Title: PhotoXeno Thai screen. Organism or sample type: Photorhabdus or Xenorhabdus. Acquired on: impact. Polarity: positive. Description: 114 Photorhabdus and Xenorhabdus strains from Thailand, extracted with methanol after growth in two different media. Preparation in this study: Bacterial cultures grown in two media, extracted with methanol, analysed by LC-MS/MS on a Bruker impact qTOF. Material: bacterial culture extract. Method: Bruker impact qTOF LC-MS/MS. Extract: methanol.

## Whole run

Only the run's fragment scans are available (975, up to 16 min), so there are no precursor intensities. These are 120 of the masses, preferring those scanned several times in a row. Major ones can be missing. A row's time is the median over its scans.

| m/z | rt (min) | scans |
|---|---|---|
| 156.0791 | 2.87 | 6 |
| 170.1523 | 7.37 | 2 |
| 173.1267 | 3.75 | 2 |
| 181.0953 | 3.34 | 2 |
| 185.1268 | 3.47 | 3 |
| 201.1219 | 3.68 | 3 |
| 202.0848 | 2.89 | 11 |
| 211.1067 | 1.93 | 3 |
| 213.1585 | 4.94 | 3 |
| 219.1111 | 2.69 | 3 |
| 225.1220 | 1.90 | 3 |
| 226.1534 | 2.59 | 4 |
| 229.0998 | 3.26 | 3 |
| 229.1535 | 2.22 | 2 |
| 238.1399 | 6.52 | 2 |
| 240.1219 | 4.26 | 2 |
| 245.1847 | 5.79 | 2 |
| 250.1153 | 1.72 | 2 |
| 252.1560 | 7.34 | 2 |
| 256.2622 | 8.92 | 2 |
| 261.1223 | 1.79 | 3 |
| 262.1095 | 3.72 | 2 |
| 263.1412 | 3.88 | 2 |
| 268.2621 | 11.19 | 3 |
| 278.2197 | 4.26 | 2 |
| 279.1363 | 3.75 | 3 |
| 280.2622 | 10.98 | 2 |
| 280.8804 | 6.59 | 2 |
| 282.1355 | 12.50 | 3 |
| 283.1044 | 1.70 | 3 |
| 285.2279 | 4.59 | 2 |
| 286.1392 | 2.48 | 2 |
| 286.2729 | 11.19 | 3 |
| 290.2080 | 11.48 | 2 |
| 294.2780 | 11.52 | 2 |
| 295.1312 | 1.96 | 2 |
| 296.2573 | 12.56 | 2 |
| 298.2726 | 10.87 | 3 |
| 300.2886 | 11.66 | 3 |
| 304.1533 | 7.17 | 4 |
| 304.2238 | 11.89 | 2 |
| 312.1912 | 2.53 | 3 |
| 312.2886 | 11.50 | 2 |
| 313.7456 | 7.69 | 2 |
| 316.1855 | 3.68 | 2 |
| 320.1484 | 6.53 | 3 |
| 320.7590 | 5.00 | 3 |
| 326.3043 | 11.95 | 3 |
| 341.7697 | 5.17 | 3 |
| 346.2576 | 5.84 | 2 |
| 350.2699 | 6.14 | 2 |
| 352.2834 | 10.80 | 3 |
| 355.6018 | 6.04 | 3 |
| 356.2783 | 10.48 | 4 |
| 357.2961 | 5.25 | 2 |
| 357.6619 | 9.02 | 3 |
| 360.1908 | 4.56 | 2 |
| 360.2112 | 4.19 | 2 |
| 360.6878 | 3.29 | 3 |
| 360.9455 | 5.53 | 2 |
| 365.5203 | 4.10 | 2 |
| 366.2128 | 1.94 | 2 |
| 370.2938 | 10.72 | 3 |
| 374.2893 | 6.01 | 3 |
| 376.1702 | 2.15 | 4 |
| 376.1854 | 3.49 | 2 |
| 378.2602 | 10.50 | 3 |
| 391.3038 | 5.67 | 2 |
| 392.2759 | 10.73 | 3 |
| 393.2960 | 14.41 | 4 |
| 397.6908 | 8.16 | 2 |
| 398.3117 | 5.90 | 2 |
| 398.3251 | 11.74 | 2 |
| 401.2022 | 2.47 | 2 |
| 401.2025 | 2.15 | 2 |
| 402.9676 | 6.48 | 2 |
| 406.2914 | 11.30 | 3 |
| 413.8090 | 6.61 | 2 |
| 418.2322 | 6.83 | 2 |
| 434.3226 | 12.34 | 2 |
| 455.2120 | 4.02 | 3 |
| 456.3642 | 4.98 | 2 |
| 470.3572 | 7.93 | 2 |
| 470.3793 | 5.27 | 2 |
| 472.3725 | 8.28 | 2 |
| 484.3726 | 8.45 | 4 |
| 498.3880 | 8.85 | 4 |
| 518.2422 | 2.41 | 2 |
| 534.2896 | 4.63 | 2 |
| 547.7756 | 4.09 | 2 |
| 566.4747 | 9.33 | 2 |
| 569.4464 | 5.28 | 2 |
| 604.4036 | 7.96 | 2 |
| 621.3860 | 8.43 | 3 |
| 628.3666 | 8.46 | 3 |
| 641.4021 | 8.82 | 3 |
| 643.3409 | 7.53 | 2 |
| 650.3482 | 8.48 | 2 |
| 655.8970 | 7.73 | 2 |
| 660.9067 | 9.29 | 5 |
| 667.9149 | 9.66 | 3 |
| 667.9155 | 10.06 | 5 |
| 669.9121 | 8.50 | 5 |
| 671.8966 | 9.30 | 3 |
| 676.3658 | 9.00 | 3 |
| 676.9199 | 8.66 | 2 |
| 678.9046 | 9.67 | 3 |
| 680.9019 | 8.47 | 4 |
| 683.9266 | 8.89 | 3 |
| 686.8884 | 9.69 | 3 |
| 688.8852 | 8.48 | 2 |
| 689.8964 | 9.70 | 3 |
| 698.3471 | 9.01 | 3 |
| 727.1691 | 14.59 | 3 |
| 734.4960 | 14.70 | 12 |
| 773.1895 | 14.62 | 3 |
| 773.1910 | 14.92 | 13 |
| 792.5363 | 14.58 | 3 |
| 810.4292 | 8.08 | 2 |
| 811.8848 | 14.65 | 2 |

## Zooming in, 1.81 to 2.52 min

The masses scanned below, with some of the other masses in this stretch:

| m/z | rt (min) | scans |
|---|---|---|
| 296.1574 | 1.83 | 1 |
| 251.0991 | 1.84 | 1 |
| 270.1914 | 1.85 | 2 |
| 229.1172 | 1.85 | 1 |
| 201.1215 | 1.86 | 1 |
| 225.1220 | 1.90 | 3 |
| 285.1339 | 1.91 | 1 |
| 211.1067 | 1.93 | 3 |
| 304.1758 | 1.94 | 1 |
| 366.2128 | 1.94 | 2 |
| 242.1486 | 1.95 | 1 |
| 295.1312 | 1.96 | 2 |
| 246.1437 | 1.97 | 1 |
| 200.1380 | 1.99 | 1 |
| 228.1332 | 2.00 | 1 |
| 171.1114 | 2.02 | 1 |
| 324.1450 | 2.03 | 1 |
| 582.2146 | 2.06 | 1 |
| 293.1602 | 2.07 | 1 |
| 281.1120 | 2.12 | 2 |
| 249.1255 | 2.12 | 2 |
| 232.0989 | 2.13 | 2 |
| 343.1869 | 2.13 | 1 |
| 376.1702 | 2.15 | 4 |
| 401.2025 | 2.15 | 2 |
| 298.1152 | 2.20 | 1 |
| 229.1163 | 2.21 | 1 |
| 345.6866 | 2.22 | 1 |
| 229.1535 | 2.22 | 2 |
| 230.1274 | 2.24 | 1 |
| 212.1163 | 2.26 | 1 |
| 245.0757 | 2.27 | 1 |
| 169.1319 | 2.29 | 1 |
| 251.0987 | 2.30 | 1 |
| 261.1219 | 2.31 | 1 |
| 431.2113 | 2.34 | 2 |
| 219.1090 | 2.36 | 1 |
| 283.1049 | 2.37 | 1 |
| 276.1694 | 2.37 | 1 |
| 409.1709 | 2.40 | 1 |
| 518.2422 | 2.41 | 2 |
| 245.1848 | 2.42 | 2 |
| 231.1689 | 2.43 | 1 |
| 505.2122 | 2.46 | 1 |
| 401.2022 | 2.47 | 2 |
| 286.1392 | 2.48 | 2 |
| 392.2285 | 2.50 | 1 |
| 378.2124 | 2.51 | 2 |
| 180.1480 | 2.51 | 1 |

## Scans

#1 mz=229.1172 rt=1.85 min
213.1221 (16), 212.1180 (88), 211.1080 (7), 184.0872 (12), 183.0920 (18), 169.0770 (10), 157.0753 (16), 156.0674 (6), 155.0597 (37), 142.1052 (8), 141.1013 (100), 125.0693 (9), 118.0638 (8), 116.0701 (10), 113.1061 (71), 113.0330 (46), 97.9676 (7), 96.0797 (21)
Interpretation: C10H17N2O4+; most likely C10H16N2O4 as [M+H]+. No structure assigned. (p = 0.92).
Peak formulas, by exact mass: 211.1080: C10H15N2O3+ (H2O lost); 157.0753: C10H9N2+; 141.1013: C7H13N2O+ (C3H4O3 lost); 125.0693: C6H9N2O+; 118.0638: C8H8N+; 116.0701: C5H10NO2+; 113.1061: C6H13N2+; 113.0330: C4H5N2O2+; 96.0797: C6H10N+

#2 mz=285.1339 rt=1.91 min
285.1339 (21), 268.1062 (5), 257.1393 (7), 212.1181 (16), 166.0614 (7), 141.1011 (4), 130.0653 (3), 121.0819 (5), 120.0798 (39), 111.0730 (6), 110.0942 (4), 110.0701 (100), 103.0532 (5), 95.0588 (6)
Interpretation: The ion is C15H17N4O2+. (p = 1.00). Likely class: Carboxylic acids and derivatives.
Ranked candidates: CYCLO(-HIS-PHE), O=C1NC(Cc2cnc[nH]2)C(=O)NC1Cc1ccccc1 as [M+H]+: 0.49; Phe-his, NC(Cc1ccccc1)C(=O)NC(Cc1cnc[nH]1)C(=O)O as [M+H-H2O]+: 0.14; none of these: 0.37
Peak formulas, by exact mass: 285.1339: precursor; 268.1062: C15H14N3O2+ (NH3 lost); 257.1393: C14H17N4O+ (CO lost); 212.1181: C13H14N3+ (C2H3NO2 lost); 166.0614: C7H8N3O2+; 120.0798: C8H10N+; 110.0942: C7H12N+; 110.0701: C5H8N3+; 103.0532: C8H7+; 95.0588: C5H7N2+

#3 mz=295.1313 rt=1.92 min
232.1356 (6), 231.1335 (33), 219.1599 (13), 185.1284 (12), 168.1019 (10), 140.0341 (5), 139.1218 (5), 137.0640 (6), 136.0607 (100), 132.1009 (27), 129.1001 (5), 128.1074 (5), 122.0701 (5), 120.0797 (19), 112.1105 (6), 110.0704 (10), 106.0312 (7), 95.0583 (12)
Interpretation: Candidate ion formulas, none certain: C11H23N2O5S+, score 0.33. Small ions: 112.1105 C7H14N+.

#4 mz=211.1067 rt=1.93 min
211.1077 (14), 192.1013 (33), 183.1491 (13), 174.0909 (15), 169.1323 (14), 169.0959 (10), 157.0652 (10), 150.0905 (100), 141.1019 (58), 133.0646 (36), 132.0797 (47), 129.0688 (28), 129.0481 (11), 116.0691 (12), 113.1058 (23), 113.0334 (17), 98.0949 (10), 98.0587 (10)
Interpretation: Elutes with scan 1, and the two masses fit one molecule, C10H16N2O4, as [M+H]+ there and [M+H-H2O]+ here. The ion is then C10H15N2O3+.
Peak formulas, by exact mass: 211.1077: precursor; 169.0959: C8H13N2O2+ (C2H2O lost); 150.0905: C9H12NO+ (CH3NO2 lost); 141.1019: C7H13N2O+ (C3H2O2 lost); 133.0646: C9H9O+ (CH6N2O2 lost); 132.0797: C9H10N+ (CH5NO3 lost); 116.0691: C5H10NO2+ (C5H5NO lost); 113.1058: C6H13N2+ (C4H2O3 lost); 113.0334: C4H5N2O2+ (C6H10O lost); 98.0949: C6H12N+; 98.0587: C5H8NO+

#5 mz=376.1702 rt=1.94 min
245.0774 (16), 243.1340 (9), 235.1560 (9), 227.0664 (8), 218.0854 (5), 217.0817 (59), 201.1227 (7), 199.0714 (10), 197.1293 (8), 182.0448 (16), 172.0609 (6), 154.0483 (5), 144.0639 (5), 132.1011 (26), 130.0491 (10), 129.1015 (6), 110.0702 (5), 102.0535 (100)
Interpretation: C15H26N3O8+; most likely C15H25N3O8 as [M+H]+. No structure assigned. (p = 0.96).
Ranked candidates for C15H25N3O8 [M+H]+: Asp-Glu-Ile, CCC(C)C(NC(=O)C(CCC(=O)O)NC(=O)C(N)CC(=O)O)C(=O)O: 0.07; Asp-Glu-Leu, CC(C)CC(NC(=O)C(CCC(=O)O)NC(=O)C(N)CC(=O)O)C(=O)O: 0.06; none of these: 0.87
Peak formulas, by exact mass: 243.1340: C11H19N2O4+; 217.0817: C8H13N2O5+; 201.1227: C9H17N2O3+; 199.0714: C8H11N2O4+; 182.0448: C8H8NO4+; 172.0609: C7H10NO4+; 154.0483: C7H8NO3+; 144.0639: C6H10NO3+; 132.1011: C6H14NO2+; 130.0491: C5H8NO3+; 110.0702: C5H8N3+; 102.0535: C4H8NO2+

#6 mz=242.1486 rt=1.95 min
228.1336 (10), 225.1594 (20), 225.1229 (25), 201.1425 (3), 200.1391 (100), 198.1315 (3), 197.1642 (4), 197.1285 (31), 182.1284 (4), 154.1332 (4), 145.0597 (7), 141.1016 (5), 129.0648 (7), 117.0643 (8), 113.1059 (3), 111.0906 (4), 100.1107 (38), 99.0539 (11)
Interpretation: Best ion formula, uncertain: C11H20N3O3+. (p = 0.59).
Peak formulas, by exact mass: 228.1336: C10H18N3O3+ (CH2 lost); 225.1229: C11H17N2O3+ (NH3 lost); 200.1391: C9H18N3O2+ (C2H2O lost); 197.1285: C10H17N2O2+ (CH3NO lost); 154.1332: C8H16N3+ (C3H4O3 lost); 145.0597: C5H9N2O3+ (C6H11N lost); 141.1016: C7H13N2O+; 129.0648: C5H9N2O2+; 117.0643: C4H9N2O2+; 111.0906: C6H11N2+; 100.1107: C6H14N+; 99.0539: C4H7N2O+

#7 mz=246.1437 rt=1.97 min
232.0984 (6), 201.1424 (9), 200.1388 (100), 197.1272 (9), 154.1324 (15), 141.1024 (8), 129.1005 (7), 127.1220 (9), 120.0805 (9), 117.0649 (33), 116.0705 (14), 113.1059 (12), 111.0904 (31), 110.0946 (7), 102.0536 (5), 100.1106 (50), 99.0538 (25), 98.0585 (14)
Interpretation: C10H20N3O4+; most likely C10H19N3O4 as [M+H]+. No structure assigned. (p = 0.79). Likely class: Carboxylic acids and derivatives.
Peak formulas, by exact mass: 200.1388: C9H18N3O2+ (CH2O2 lost); 154.1324: C8H16N3+ (C2H4O4 lost); 141.1024: C7H13N2O+; 127.1220: C7H15N2+; 120.0805: C8H10N+; 117.0649: C4H9N2O2+; 116.0705: C5H10NO2+; 113.1059: C6H13N2+; 111.0904: C6H11N2+; 110.0946: C7H12N+; 102.0536: C4H8NO2+; 100.1106: C6H14N+; 99.0538: C4H7N2O+; 98.0585: C5H8NO+

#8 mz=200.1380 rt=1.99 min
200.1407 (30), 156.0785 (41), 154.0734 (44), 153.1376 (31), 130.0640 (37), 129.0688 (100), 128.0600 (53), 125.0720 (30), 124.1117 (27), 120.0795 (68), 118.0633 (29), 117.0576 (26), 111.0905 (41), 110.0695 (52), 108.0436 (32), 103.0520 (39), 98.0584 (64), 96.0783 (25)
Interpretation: No annotation.

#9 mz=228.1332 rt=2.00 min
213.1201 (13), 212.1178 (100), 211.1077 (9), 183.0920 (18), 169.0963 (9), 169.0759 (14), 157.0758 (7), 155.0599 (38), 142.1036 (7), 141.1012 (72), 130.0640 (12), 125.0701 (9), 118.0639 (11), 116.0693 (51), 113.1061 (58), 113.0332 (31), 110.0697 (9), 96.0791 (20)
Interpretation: Small ions: 116.0693 C5H10NO2+, 113.1061 C6H13N2+.

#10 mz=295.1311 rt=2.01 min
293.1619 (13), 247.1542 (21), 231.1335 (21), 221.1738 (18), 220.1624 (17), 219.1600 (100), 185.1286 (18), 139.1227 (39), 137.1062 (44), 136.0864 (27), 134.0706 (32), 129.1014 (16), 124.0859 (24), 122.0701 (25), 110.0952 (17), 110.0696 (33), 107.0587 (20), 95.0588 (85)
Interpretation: Small ions: 139.1227 C8H15N2+.

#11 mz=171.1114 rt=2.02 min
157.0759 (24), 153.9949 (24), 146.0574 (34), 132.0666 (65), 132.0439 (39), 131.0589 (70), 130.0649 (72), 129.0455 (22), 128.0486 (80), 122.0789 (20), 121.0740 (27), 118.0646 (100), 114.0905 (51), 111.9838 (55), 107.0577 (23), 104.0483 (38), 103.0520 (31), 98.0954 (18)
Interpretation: Best ion formula, uncertain: C8H15N2O2+. Some main peaks are unassigned, so the spectrum may be mixed.

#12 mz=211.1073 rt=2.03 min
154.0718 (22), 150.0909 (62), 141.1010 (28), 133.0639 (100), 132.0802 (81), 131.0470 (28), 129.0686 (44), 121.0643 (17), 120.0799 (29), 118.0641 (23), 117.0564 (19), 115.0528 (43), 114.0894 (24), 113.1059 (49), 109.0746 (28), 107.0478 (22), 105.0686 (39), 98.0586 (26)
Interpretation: Comes out with scan 1, and together they fit one molecule, C10H16N2O4, as [M+H]+ there and [M+H-H2O]+ here. That would make the ion C10H15N2O3+.
Peak formulas, by exact mass: 150.0909: C9H12NO+ (CH3NO2 lost); 141.1010: C7H13N2O+ (C3H2O2 lost); 133.0639: C9H9O+ (CH6N2O2 lost); 132.0802: C9H10N+ (CH5NO3 lost); 131.0470: C9H7O+; 121.0643: C8H9O+ (C2H6N2O2 lost); 120.0799: C8H10N+ (C2H5NO3 lost); 118.0641: C8H8N+ (C2H7NO3 lost); 115.0528: C9H7+; 114.0894: C6H12NO+ (C4H3NO2 lost); 113.1059: C6H13N2+ (C4H2O3 lost); 109.0746: C6H9N2+; 107.0478: C7H7O+; 105.0686: C8H9+; 98.0586: C5H8NO+

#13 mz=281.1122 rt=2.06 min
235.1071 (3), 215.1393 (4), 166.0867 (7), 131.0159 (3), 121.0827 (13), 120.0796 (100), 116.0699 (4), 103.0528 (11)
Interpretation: [M+H]+ of C13H16N2O5; best candidate, uncertain: beta-aspartyl-phenylalanine, NC(CC(=O)NC(Cc1ccccc1)C(=O)O)C(=O)O. (p = 0.53).
Ranked candidates for C13H16N2O5 [M+H]+: beta-aspartyl-phenylalanine, NC(CC(=O)NC(Cc1ccccc1)C(=O)O)C(=O)O: 0.53; Asp-Phe, NC(CC(=O)O)C(=O)NC(Cc1ccccc1)C(=O)O: 0.06; none of these: 0.41
Peak formulas, by exact mass: 166.0867: C9H12NO2+; 120.0796: C8H10N+; 103.0528: C8H7+

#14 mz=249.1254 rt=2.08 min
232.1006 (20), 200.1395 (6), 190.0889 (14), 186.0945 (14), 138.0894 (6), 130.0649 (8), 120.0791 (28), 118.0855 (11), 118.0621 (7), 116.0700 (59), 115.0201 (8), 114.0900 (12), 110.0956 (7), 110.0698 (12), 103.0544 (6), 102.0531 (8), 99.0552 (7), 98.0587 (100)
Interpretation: Formula C10H20N2O3S ([M+H]+), rings plus double bonds: 2. No structure assigned.
Peak formulas, by exact mass: 232.1006: C10H18NO3S+ (NH3 lost); 190.0889: C8H16NO2S+ (C2H5NO lost); 186.0945: C9H16NOS+ (CH5NO2 lost); 138.0894: C8H12NO+; 130.0649: C9H8N+; 120.0791: C8H10N+; 118.0855: C5H12NO2+; 116.0700: C5H10NO2+; 115.0201: C5H7OS+; 114.0900: C6H12NO+; 110.0956: C7H12N+; 103.0544: C8H7+; 102.0531: C4H8NO2+; 99.0552: C4H7N2O+; 98.0587: C5H8NO+

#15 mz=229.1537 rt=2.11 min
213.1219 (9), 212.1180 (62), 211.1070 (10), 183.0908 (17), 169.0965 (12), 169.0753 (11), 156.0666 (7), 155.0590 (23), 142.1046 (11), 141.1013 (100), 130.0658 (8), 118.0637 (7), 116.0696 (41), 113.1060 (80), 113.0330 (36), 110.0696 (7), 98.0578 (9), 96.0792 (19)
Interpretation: Best ion formula, uncertain: C11H21N2O3+. (p = 0.59).
Peak formulas, by exact mass: 169.0965: C8H13N2O2+ (C3H8O lost); 141.1013: C7H13N2O+ (C4H8O2 lost); 130.0658: C9H8N+; 118.0637: C8H8N+; 116.0696: C5H10NO2+; 113.1060: C6H13N2+; 113.0330: C4H5N2O2+; 98.0578: C5H8NO+; 96.0792: C6H10N+

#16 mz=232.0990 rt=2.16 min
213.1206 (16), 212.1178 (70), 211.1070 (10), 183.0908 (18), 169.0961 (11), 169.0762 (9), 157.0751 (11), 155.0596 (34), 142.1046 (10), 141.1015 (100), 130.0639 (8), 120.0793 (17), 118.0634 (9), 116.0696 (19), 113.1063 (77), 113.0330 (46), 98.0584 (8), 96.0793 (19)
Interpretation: Appears at about the same time as scan 14, and together they fit one molecule, C10H20N2O3S, as [M+H]+ there and [M+H-NH3]+ here. Without that clue: Small ions: 116.0696 C5H10NO2+.

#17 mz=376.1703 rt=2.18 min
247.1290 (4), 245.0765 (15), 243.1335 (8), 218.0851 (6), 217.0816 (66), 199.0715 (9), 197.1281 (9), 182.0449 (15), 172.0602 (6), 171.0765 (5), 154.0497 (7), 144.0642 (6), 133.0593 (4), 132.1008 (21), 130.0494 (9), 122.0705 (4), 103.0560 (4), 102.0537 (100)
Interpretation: C15H26N3O8+; most likely C15H25N3O8 as [M+H]+. No structure assigned. (p = 0.97). Likely class: Polypeptides.
Ranked candidates for C15H25N3O8 [M+H]+: Asp-Glu-Ile, CCC(C)C(NC(=O)C(CCC(=O)O)NC(=O)C(N)CC(=O)O)C(=O)O: 0.07; Asp-Glu-Leu, CC(C)CC(NC(=O)C(CCC(=O)O)NC(=O)C(N)CC(=O)O)C(=O)O: 0.06; none of these: 0.87
Peak formulas, by exact mass: 243.1335: C11H19N2O4+; 217.0816: C8H13N2O5+; 199.0715: C8H11N2O4+; 197.1281: C10H17N2O2+; 182.0449: C8H8NO4+; 172.0602: C7H10NO4+; 171.0765: C7H11N2O3+; 154.0497: C7H8NO3+; 144.0642: C6H10NO3+; 133.0593: C4H9N2O3+; 132.1008: C6H14NO2+; 130.0494: C5H8NO3+; 122.0705: C6H8N3+; 102.0537: C4H8NO2+

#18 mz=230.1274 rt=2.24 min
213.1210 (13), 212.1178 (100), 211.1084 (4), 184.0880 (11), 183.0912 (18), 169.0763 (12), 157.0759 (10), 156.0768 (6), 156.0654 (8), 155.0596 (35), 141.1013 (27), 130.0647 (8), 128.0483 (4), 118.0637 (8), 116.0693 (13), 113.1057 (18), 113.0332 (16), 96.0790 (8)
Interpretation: Formula C13H15N3O ([M+H]+), rings plus double bonds: 8. No structure assigned.
Peak formulas, by exact mass: 212.1178: C13H14N3+ (H2O lost); 183.0912: C12H11N2+ (CH5NO lost); 169.0763: C11H9N2+ (C2H7NO lost); 157.0759: C10H9N2+ (C3H7NO lost); 155.0596: C10H7N2+ (C3H9NO lost); 141.1013: C7H13N2O+ (C6H3N lost); 130.0647: C9H8N+; 128.0483: C9H6N+; 118.0637: C8H8N+; 96.0790: C6H10N+

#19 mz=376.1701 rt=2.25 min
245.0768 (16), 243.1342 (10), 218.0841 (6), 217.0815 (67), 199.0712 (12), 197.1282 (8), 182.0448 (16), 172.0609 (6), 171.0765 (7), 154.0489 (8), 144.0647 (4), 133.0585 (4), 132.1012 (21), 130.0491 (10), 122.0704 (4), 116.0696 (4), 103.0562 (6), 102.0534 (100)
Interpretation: C15H26N3O8+; most likely C15H25N3O8 as [M+H]+. No structure assigned. (p = 0.97).
Ranked candidates for C15H25N3O8 [M+H]+: Asp-Glu-Ile, CCC(C)C(NC(=O)C(CCC(=O)O)NC(=O)C(N)CC(=O)O)C(=O)O: 0.07; Asp-Glu-Leu, CC(C)CC(NC(=O)C(CCC(=O)O)NC(=O)C(N)CC(=O)O)C(=O)O: 0.06; none of these: 0.87
Peak formulas, by exact mass: 243.1342: C11H19N2O4+; 217.0815: C8H13N2O5+; 199.0712: C8H11N2O4+; 197.1282: C10H17N2O2+; 182.0448: C8H8NO4+; 172.0609: C7H10NO4+; 171.0765: C7H11N2O3+; 154.0489: C7H8NO3+; 133.0585: C4H9N2O3+; 132.1012: C6H14NO2+; 130.0491: C5H8NO3+; 122.0704: C6H8N3+; 116.0696: C5H10NO2+; 102.0534: C4H8NO2+

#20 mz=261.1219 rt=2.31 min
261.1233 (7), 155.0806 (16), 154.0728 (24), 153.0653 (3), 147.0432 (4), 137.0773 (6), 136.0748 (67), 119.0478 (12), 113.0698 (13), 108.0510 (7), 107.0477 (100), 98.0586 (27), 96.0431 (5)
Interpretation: Level 2: cyclo(tyrosyl-prolyl) | C14H16N2O3 | [M+H]+ | O=C1C(Cc2ccc(O)cc2)N=C(O)C2CCCN12.
Peak formulas, by exact mass: 261.1233: precursor; 155.0806: C7H11N2O2+ from *C1N=C(O)C2CCCN2C1=O; 153.0653: C7H9N2O2+ from *C1N=C(O)C2CCCN2C1=O; 147.0432: C9H7O2+; 136.0748: C8H10NO+ tyrosine immonium; 119.0478: C8H7O+; 113.0698: C5H9N2O+; 107.0477: C7H7O+ hydroxybenzyl; 98.0586: C5H8NO+

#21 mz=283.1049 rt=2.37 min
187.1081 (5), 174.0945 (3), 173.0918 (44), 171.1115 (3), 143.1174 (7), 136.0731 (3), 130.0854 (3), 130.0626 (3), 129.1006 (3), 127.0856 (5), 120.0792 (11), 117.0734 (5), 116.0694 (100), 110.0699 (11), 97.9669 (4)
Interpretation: Comes out with scan 20, and together they fit one molecule, C14H16N2O3, as [M+H]+ there and [M+Na]+ here. [M+Na]+ of C14H16N2O3; probably cyclo(tyrosyl-prolyl), O=C1NC(Cc2ccc(O)cc2)C(=O)N2CCCC12 or a near isomer. This ion alone may not settle the call. (p = 0.77).
Peak formulas, by exact mass: 127.0856: C6H11N2O+; 116.0694: C5H10NO2+

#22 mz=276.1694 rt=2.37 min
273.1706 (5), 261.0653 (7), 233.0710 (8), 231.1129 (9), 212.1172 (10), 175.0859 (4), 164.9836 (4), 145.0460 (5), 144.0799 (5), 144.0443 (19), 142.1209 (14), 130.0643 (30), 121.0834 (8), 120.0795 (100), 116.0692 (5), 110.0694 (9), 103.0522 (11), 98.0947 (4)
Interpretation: Candidate ion formulas, none certain: C15H22N3O2+, score 0.28. Small ions: 116.0692 C5H10NO2+.

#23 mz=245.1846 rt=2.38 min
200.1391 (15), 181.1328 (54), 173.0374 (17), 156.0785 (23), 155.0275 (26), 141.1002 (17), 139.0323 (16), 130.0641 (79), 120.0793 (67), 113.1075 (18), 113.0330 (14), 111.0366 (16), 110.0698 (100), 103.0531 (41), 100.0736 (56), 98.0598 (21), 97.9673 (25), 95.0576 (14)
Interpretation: Small ions: 113.1075 C6H13N2+.

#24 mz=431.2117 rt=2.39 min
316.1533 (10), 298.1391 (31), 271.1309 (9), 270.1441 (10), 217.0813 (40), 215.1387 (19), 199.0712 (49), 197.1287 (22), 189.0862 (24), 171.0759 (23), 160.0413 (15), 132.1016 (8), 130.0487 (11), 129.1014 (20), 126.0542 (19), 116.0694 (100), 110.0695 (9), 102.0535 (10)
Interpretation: C18H31N4O8+; most likely C18H30N4O8 as [M+H]+. No structure assigned. (p = 0.83).
Peak formulas, by exact mass: 298.1391: C13H20N3O5+; 217.0813: C8H13N2O5+; 215.1387: C10H19N2O3+; 199.0712: C8H11N2O4+; 197.1287: C10H17N2O2+; 189.0862: C7H13N2O4+; 171.0759: C7H11N2O3+; 132.1016: C6H14NO2+; 130.0487: C5H8NO3+; 126.0542: C6H8NO2+; 116.0694: C5H10NO2+; 110.0695: C5H8N3+; 102.0535: C4H8NO2+

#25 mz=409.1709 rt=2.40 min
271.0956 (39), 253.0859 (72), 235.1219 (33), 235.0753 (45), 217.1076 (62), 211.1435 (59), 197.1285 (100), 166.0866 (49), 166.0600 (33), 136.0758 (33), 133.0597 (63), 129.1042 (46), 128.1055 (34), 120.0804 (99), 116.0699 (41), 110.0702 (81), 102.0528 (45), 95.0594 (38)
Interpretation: [M+H]+ of C18H24N4O7; a weak lead is Asp-Gln-Phe, NC(=O)CCC(NC(=O)C(N)CC(=O)O)C(=O)NC(Cc1ccccc1)C(=O)O or something close to it. A better scan would help confirm this. (p = 0.58).
Peak formulas, by exact mass: 271.0956: C16H15O4+; 253.0859: C16H13O3+; 235.1219: C16H15N2+; 235.0753: C16H11O2+; 211.1435: C11H19N2O2+; 197.1285: C10H17N2O2+; 166.0866: C9H12NO2+; 166.0600: C7H8N3O2+; 136.0758: C8H10NO+; 133.0597: C4H9N2O3+; 128.1055: C7H14NO+; 120.0804: C8H10N+; 116.0699: C5H10NO2+; 110.0702: C5H8N3+; 95.0594: C5H7N2+

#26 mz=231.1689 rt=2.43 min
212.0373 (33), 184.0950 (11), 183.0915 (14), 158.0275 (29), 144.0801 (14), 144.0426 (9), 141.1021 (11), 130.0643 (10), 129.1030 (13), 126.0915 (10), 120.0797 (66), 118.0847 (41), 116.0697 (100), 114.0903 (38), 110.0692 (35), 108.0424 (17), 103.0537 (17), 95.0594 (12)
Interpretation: Candidate ion formulas, none certain: C11H23N2O3+, score 0.15. Small ions: 118.0847 C5H12NO2+, 116.0697 C5H10NO2+.

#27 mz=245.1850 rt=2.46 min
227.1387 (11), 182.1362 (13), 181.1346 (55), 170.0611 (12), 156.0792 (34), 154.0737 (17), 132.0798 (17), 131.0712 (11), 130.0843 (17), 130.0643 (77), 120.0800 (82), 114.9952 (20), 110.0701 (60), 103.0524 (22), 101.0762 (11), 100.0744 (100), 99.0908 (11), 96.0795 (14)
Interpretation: Candidate ion formulas, none certain: C12H25N2O3+, score 0.38. Small ions: 99.0908 C5H11N2+.

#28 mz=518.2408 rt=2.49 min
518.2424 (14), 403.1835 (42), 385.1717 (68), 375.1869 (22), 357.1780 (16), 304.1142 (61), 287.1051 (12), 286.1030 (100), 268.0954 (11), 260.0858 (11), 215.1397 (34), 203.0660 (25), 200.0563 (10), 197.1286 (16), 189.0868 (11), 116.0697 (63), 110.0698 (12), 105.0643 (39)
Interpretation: Small ions: 116.0697 C5H10NO2+.

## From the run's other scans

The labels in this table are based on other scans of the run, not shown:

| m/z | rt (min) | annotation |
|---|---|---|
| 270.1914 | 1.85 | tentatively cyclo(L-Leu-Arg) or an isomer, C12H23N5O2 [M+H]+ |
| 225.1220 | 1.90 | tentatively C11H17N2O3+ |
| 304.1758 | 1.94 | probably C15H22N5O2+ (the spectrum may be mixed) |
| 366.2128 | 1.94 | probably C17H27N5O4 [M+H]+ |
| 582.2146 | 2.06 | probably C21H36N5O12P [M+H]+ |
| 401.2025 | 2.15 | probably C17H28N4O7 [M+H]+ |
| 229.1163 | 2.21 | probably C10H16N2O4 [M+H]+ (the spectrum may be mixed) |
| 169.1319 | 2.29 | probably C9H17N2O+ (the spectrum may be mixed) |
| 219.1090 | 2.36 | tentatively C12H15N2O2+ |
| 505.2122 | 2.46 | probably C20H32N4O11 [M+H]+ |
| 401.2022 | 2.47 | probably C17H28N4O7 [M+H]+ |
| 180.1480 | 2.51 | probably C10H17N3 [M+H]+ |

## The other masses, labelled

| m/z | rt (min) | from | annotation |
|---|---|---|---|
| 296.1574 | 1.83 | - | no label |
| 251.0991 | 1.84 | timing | probably [M+Na]+ of the molecule that gives 229.1172 (C10H16N2O4) |
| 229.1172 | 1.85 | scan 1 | probably C10H16N2O4 [M+H]+ |
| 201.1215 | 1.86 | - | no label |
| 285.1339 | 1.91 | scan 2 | C15H17N4O2+ |
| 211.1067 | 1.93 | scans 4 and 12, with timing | probably [M+H-H2O]+ of the molecule that gives 229.1172 (C10H16N2O4) |
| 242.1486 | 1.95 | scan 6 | tentatively C11H20N3O3+ |
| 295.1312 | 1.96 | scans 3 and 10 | no label |
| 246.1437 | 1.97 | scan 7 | probably C10H19N3O4 [M+H]+ |
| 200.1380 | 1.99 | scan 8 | no label |
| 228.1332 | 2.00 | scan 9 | no label |
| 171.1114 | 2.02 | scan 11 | tentatively C8H15N2O2+ (the spectrum may be mixed) |
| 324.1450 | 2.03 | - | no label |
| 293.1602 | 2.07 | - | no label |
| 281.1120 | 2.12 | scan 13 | tentatively beta-aspartyl-phenylalanine, C13H16N2O5 [M+H]+ |
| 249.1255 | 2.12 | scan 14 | probably C10H20N2O3S [M+H]+ |
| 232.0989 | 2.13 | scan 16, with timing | probably [M+H-NH3]+ of the molecule that gives 249.1255 (C10H20N2O3S) |
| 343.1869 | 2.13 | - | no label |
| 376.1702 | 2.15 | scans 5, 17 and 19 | probably C15H25N3O8 [M+H]+ |
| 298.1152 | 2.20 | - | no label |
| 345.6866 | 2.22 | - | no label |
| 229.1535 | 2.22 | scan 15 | tentatively C11H21N2O3+ |
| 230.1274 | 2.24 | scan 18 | probably C13H15N3O [M+H]+ |
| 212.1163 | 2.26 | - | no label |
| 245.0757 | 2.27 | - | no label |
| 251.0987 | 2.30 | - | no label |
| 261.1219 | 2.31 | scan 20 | putatively cyclo(tyrosyl-prolyl), C14H16N2O3 [M+H]+ |
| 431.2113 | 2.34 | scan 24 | probably C18H30N4O8 [M+H]+ |
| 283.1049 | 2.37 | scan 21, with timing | probably [M+Na]+ of the molecule that gives 261.1219 (putatively cyclo(tyrosyl-prolyl)) |
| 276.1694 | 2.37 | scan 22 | no label |
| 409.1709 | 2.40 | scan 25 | tentatively Asp-Gln-Phe or an isomer, C18H24N4O7 [M+H]+ |
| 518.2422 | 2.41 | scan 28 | no label |
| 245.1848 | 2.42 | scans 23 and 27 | no label |
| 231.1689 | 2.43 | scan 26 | no label |
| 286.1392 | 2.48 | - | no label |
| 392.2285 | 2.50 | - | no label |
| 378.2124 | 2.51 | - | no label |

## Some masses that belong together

- At 1.85 min, 3 masses probably come from one molecule, C10H16N2O4: 229.1172 [M+H]+, 251.0991 [M+Na]+ and 211.1067 [M+H-H2O]+.
- At 2.12 min, 2 masses probably come from one molecule, C10H20N2O3S: 249.1255 [M+H]+ and 232.0989 [M+H-NH3]+.
- At 2.31 min, 2 masses probably come from one molecule, putatively cyclo(tyrosyl-prolyl) (C14H16N2O3): 261.1219 [M+H]+ and 283.1049 [M+Na]+.